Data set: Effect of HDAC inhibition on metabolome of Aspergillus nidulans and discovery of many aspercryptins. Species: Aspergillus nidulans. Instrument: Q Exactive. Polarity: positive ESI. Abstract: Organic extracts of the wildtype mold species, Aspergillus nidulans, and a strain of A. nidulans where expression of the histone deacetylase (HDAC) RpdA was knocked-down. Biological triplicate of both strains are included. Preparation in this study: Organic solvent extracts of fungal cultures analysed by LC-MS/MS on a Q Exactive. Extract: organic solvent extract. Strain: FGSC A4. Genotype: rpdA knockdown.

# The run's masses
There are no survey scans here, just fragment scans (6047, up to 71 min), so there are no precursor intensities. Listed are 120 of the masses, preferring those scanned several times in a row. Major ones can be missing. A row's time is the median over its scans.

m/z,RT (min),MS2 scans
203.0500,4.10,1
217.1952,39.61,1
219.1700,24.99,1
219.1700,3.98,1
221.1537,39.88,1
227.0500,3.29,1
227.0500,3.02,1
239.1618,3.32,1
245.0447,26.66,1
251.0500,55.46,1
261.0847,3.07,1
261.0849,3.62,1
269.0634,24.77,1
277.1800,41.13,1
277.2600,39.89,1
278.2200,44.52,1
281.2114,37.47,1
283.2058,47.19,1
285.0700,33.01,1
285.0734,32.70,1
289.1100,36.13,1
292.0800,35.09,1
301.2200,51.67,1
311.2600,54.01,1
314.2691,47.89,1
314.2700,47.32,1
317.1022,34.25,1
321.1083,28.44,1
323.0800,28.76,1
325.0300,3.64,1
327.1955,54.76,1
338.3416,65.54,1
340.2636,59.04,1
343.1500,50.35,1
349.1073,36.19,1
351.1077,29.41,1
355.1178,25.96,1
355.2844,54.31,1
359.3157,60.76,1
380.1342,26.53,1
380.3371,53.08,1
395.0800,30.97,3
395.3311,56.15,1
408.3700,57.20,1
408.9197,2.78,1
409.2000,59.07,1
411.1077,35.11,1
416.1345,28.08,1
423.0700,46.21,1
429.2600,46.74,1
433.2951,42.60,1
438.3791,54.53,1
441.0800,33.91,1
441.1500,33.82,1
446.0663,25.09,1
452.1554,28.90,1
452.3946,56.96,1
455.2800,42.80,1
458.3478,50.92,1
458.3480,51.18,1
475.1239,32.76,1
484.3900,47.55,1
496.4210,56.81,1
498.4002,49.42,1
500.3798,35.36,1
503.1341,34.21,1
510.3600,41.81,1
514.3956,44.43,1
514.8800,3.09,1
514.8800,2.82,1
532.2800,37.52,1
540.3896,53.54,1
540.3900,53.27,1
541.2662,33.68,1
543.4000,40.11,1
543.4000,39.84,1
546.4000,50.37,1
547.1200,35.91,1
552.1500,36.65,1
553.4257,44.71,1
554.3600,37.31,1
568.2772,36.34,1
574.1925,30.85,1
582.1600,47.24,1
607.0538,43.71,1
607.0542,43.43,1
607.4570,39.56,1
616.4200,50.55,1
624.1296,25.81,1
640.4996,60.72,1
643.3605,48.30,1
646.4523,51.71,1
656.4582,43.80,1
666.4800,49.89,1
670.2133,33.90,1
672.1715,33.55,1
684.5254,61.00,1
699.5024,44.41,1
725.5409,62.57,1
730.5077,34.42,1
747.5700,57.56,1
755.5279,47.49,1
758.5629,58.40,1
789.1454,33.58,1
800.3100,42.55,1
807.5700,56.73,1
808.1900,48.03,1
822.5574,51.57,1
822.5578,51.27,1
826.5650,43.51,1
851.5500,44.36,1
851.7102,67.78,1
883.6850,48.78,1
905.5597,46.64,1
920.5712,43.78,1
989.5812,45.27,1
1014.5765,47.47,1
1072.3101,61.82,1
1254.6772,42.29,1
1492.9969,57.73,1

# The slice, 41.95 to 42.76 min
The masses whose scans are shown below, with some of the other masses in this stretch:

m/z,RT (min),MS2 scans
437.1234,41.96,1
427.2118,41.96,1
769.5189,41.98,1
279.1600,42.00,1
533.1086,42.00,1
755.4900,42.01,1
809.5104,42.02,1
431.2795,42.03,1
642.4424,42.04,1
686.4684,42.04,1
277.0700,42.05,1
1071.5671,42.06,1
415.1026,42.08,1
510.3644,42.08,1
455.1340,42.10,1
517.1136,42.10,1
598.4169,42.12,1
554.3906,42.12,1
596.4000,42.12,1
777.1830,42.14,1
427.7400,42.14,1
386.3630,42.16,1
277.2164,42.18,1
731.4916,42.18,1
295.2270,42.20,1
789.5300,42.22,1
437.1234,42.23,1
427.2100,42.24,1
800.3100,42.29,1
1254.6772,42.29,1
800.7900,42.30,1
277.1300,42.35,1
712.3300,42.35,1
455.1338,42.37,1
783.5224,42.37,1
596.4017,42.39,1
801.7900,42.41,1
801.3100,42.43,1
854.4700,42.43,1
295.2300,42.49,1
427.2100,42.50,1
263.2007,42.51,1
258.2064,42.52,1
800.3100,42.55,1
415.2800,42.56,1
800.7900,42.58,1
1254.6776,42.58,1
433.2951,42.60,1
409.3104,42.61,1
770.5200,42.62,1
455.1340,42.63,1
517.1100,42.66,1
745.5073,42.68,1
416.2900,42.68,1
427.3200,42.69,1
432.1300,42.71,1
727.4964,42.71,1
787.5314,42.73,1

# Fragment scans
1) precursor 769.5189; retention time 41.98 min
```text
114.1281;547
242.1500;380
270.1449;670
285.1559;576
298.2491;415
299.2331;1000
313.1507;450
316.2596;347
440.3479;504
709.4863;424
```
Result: Fragments with one fitting formula: 114.1281 C7H16N+.

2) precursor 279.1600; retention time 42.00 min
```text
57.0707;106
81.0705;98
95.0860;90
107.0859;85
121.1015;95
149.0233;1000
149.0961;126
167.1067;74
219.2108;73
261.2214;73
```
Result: Ion C16H23O4+, likely [M+H]+ of C16H22O4; structure open. (p = 1.00).
Structure candidates for C16H22O4 [M+H]+, most likely first: Dibutyl phthalate, CCCCOC(=O)c1ccccc1C(=O)OCCCC, p=0.16 | Diisobutyl phthalate, CC(C)COC(=O)c1ccccc1C(=O)OCC(C)C, p=0.08 | other, p=0.76

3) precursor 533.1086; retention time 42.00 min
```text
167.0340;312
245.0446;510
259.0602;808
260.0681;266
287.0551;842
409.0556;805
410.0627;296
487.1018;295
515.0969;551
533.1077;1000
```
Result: Ion C28H21O11+, likely [M+H]+ of C28H20O11; structure open. (p = 0.97).
Structure candidates for C28H20O11 [M+H]+, most likely first: CC1CC(=O)c2c(cc3c(-c4c(O)cc(O)c5c(O)c6c(=O)cc(CO)oc6cc45)c(O)cc(O)c3c2O)O1, p=0.16 | other, p=0.84

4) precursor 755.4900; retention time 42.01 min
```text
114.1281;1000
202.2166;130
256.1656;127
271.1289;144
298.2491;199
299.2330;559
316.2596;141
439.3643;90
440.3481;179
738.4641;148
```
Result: Precursor loses NH3 to 738.4641. Fragments with one fitting formula: 114.1281 C7H16N+.

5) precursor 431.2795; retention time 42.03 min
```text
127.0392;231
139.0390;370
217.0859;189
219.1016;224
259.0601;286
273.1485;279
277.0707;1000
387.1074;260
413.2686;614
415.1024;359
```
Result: Composition C26H39O5+; not identified further. (p = 0.99)

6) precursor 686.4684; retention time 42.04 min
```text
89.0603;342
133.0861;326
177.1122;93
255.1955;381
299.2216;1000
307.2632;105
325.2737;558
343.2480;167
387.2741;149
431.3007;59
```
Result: Ion C33H68NO13+, likely [M+NH4]+ of C33H64O13; structure open. (p = 0.82)

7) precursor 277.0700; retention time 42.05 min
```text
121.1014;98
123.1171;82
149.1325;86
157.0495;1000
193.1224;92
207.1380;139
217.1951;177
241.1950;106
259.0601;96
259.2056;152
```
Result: Formula candidates: C14H13O6+ 0.84. The first would be C14H12O6 as [M+H]+. Fragments with one fitting formula: 121.1014 C9H13+.

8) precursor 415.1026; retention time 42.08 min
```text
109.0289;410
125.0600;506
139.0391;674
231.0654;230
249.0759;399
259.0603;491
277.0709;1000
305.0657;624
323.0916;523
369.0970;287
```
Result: Composition C21H19O9+; not identified further. (p = 0.99)

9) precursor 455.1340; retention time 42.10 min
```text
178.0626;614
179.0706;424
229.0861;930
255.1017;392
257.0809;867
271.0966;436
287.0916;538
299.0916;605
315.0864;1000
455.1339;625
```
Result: Composition C24H23O9+; not identified further. (p = 0.99)

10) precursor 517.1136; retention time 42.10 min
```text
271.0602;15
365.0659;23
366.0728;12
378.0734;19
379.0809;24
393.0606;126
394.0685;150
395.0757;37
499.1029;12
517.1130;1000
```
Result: Ion C28H21O10+, likely [M+H]+ of C28H20O10; structure open. (p = 0.96)

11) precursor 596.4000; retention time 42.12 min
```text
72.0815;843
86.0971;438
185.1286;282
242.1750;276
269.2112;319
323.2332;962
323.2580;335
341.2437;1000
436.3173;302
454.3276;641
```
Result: Ion C30H54N5O7+, likely [M+H]+ of C30H53N5O7; structure open. (p = 0.98) Class: Peptidomimetics.

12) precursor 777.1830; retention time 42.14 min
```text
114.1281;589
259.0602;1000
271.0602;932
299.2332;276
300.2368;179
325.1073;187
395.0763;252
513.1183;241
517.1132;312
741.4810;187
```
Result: Fragments with one fitting formula: 114.1281 C7H16N+.

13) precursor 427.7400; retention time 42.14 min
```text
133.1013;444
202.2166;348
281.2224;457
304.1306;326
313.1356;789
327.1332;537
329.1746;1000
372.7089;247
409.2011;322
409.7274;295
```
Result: Fragments with one fitting formula: 133.1013 C10H13+.

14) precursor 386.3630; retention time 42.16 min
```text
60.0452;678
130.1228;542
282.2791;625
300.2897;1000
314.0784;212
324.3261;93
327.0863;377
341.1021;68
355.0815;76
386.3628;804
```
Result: Composition C23H48NO3+; not identified further. (p = 0.96)

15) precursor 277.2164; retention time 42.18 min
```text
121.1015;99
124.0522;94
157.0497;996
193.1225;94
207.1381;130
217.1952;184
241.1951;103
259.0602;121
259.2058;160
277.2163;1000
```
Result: Composition C18H29O2+; not identified further.

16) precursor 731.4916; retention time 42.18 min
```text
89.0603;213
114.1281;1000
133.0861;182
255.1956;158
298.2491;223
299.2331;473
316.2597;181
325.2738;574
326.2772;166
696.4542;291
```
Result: Fragments with one fitting formula: 133.0861 C6H13O3+, 114.1281 C7H16N+, 89.0603 C4H9O2+. Commonly read as 133.0861 (polyethylene glycol unit), 89.0603 (polyethylene glycol unit), though other structures fit.

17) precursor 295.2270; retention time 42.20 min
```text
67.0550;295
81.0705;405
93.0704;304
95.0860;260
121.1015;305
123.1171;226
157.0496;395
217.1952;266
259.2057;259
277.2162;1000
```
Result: Composition C18H31O3+; not identified further. (p = 1.00)

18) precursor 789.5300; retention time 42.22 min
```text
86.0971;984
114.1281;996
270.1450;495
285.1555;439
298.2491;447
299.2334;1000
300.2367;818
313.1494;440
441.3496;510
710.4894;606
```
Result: Fragments with one fitting formula: 114.1281 C7H16N+, 86.0971 C5H12N+. Commonly read as 86.0971 (leucine or isoleucine immonium), though other structures fit.

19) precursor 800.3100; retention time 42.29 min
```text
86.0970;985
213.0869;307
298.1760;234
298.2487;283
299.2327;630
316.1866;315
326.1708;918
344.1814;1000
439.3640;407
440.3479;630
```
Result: Fragments with one fitting formula: 86.0970 C5H12N+. Commonly read as 86.0970 (leucine or isoleucine immonium), though other structures fit.

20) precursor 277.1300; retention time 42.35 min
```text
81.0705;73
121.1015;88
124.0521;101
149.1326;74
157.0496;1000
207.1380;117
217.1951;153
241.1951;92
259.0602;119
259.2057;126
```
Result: Fragments with one fitting formula: 121.1015 C9H13+, 81.0705 C6H9+.

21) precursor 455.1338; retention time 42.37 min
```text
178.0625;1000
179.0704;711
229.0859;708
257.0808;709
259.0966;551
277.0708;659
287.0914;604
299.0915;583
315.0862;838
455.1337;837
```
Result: Ion C24H23O9+, likely [M+H]+ of C24H22O9; structure open. (p = 0.89)

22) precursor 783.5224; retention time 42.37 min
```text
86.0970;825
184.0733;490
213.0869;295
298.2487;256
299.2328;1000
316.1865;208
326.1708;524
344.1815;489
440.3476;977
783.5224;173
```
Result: Fragments with one fitting formula: 86.0970 C5H12N+.

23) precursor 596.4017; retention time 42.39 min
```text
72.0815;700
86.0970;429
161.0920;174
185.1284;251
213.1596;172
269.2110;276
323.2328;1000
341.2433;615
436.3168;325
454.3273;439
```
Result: Ion C30H54N5O7+, likely [M+H]+ of C30H53N5O7; structure open. (p = 1.00) Class: Peptidomimetics.

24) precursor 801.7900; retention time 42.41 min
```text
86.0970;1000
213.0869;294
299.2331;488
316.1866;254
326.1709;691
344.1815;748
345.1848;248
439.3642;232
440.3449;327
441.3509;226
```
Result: Fragments with one fitting formula: 86.0970 C5H12N+. Commonly read as 86.0970 (leucine or isoleucine immonium), though other structures fit.

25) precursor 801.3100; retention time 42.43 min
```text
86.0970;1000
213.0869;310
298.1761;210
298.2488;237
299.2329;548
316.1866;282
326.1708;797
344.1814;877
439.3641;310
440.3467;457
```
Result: Fragments with one fitting formula: 86.0970 C5H12N+. Commonly read as 86.0970 (leucine or isoleucine immonium), though other structures fit.

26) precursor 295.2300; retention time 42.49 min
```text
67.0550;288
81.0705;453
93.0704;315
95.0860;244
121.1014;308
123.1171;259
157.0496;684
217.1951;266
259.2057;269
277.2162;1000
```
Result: Fragments with one fitting formula: 95.0860 C7H11+, 93.0704 C7H9+, 81.0705 C6H9+, 67.0550 C5H7+.

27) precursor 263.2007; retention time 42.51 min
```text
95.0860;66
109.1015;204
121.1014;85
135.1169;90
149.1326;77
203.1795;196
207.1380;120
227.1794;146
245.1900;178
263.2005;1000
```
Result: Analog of FA 18:3; mass difference -16.0313, -CH4. Likely C17H26O2, observed as [M+H]+. The scaffold is a hypothesis.

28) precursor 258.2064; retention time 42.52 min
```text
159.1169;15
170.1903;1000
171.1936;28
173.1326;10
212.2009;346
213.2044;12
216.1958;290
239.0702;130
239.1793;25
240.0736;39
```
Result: Ion C14H28NO3+, likely [M+H]+ of C14H27NO3; structure open. (p = 1.00).
Structure candidates for C14H27NO3 [M+H]+, most likely first: 2-acetamidododecanoic acid, CCCCCCCCCCC(NC(C)=O)C(=O)O, p=0.43 | other, p=0.57

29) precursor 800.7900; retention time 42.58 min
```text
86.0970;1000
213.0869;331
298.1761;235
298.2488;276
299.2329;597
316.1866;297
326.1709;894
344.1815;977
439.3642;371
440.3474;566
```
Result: Fragments with one fitting formula: 86.0970 C5H12N+. Commonly read as 86.0970 (leucine or isoleucine immonium), though other structures fit.

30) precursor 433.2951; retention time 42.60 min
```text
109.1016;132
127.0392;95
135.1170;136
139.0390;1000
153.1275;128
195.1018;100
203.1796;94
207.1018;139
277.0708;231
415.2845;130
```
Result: Composition C26H41O5+; not identified further. (p = 1.00) Class: Prenol lipids.

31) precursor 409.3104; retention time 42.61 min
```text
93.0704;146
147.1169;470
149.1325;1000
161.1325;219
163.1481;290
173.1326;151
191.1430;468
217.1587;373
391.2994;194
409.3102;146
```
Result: Composition C28H41O2+; not identified further. (p = 0.99)

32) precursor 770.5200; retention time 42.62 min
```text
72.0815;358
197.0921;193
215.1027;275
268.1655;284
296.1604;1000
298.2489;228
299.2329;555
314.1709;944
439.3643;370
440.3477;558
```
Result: Fragments with one fitting formula: 72.0815 C4H10N+.

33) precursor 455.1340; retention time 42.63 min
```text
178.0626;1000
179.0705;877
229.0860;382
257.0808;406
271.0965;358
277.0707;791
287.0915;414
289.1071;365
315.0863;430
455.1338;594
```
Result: Composition C24H23O9+; not identified further. (p = 0.97)

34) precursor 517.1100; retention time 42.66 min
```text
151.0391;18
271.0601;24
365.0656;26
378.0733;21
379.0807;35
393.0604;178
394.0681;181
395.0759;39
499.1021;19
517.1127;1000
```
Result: Formula candidates: C15H27N4O12P2+ 0.39; C22H26ClO12+ 0.19. Precursor loses H2O to 499.1021.

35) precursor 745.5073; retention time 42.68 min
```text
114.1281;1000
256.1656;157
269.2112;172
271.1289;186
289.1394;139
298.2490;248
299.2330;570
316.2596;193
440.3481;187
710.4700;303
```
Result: Ion C36H69N6O10+, likely [M+H]+ of C36H68N6O10; structure open. (p = 0.79)

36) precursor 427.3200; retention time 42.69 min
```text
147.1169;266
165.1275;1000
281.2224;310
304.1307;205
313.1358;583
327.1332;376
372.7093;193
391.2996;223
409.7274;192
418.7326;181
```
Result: Best ion formula, uncertain: C28H43O3+. A better scan would help confirm this. Some main peaks are unassigned, so the spectrum may be mixed.

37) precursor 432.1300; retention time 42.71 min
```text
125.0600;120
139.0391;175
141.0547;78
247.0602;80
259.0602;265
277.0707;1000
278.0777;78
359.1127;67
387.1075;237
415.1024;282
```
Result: Ion C21H22NO9+, likely [M+NH4]+ of C21H18O9; structure open. (p = 0.98)

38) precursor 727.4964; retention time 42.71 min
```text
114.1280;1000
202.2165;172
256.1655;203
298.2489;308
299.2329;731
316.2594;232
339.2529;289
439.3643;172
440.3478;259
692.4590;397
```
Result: Best ion formula, uncertain: C36H67N6O9+. (p = 0.59)

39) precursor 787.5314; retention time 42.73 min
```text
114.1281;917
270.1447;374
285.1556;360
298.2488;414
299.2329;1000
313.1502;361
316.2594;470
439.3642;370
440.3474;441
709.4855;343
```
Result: Precursor loses C6H6 to 709.4855. Fragments with one fitting formula: 114.1281 C7H16N+.

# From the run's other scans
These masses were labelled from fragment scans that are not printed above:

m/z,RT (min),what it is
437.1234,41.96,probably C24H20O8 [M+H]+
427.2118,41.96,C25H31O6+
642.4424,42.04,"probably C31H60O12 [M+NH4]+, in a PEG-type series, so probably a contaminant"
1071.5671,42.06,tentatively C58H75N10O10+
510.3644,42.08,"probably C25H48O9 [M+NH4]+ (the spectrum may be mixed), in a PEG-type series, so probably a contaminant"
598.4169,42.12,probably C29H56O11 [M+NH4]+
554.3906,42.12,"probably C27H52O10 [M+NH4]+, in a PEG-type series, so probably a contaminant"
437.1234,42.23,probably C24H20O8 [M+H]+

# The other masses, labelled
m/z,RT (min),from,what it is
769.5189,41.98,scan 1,not assigned
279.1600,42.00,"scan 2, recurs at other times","probably C16H22O4 [M+H]+ (perhaps background, or a peak's tail)"
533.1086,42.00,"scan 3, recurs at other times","probably C28H20O11 [M+H]+ (perhaps background, or a peak's tail)"
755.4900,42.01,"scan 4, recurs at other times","not assigned (perhaps background, or a peak's tail)"
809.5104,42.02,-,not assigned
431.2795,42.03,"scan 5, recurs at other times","C26H39O5+ (perhaps background, or a peak's tail)"
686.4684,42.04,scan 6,"probably C33H64O13 [M+NH4]+, in a PEG-type series, so probably a contaminant"
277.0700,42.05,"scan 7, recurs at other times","not assigned (perhaps background, or a peak's tail)"
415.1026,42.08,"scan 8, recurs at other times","C21H19O9+ (perhaps background, or a peak's tail)"
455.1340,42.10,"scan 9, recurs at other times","C24H23O9+ (perhaps background, or a peak's tail)"
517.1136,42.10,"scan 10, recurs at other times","probably C28H20O10 [M+H]+ (perhaps background, or a peak's tail)"
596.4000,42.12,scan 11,probably C30H53N5O7 [M+H]+
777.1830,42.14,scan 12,not assigned
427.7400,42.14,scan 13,not assigned
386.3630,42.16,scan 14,C23H48NO3+
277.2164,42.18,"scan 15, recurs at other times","probably C18H29O2+ (perhaps background, or a peak's tail)"
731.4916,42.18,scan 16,not assigned
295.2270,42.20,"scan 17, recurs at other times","C18H31O3+ (perhaps background, or a peak's tail)"
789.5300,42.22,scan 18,not assigned
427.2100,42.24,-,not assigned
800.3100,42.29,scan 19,not assigned
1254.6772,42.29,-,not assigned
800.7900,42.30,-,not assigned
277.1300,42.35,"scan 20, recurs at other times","not assigned (perhaps background, or a peak's tail)"
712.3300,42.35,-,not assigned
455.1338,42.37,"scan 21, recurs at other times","probably C24H22O9 [M+H]+ (perhaps background, or a peak's tail)"
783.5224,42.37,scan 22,not assigned
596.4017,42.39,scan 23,probably C30H53N5O7 [M+H]+
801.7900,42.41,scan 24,not assigned
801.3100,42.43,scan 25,not assigned
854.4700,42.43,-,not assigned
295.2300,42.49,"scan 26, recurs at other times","not assigned (perhaps background, or a peak's tail)"
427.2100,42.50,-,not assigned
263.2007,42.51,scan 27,probably C17H26O2 [M+H]+
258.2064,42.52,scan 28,probably C14H27NO3 [M+H]+
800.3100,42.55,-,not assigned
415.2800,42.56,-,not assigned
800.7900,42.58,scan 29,not assigned
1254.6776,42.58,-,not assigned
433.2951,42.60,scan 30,C26H41O5+
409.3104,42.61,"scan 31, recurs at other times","C28H41O2+ (perhaps background, or a peak's tail)"
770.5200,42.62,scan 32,not assigned
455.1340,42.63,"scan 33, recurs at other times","C24H23O9+ (perhaps background, or a peak's tail)"
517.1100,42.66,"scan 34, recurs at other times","not assigned (perhaps background, or a peak's tail)"
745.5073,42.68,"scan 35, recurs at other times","probably C36H68N6O10 [M+H]+ (perhaps background, or a peak's tail)"
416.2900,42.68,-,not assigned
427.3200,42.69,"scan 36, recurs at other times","tentatively C28H43O3+ (the spectrum may be mixed) (perhaps background, or a peak's tail)"
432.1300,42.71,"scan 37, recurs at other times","probably C21H18O9 [M+NH4]+ (perhaps background, or a peak's tail)"
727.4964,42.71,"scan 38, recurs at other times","tentatively C36H67N6O9+ (perhaps background, or a peak's tail)"
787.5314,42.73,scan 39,not assigned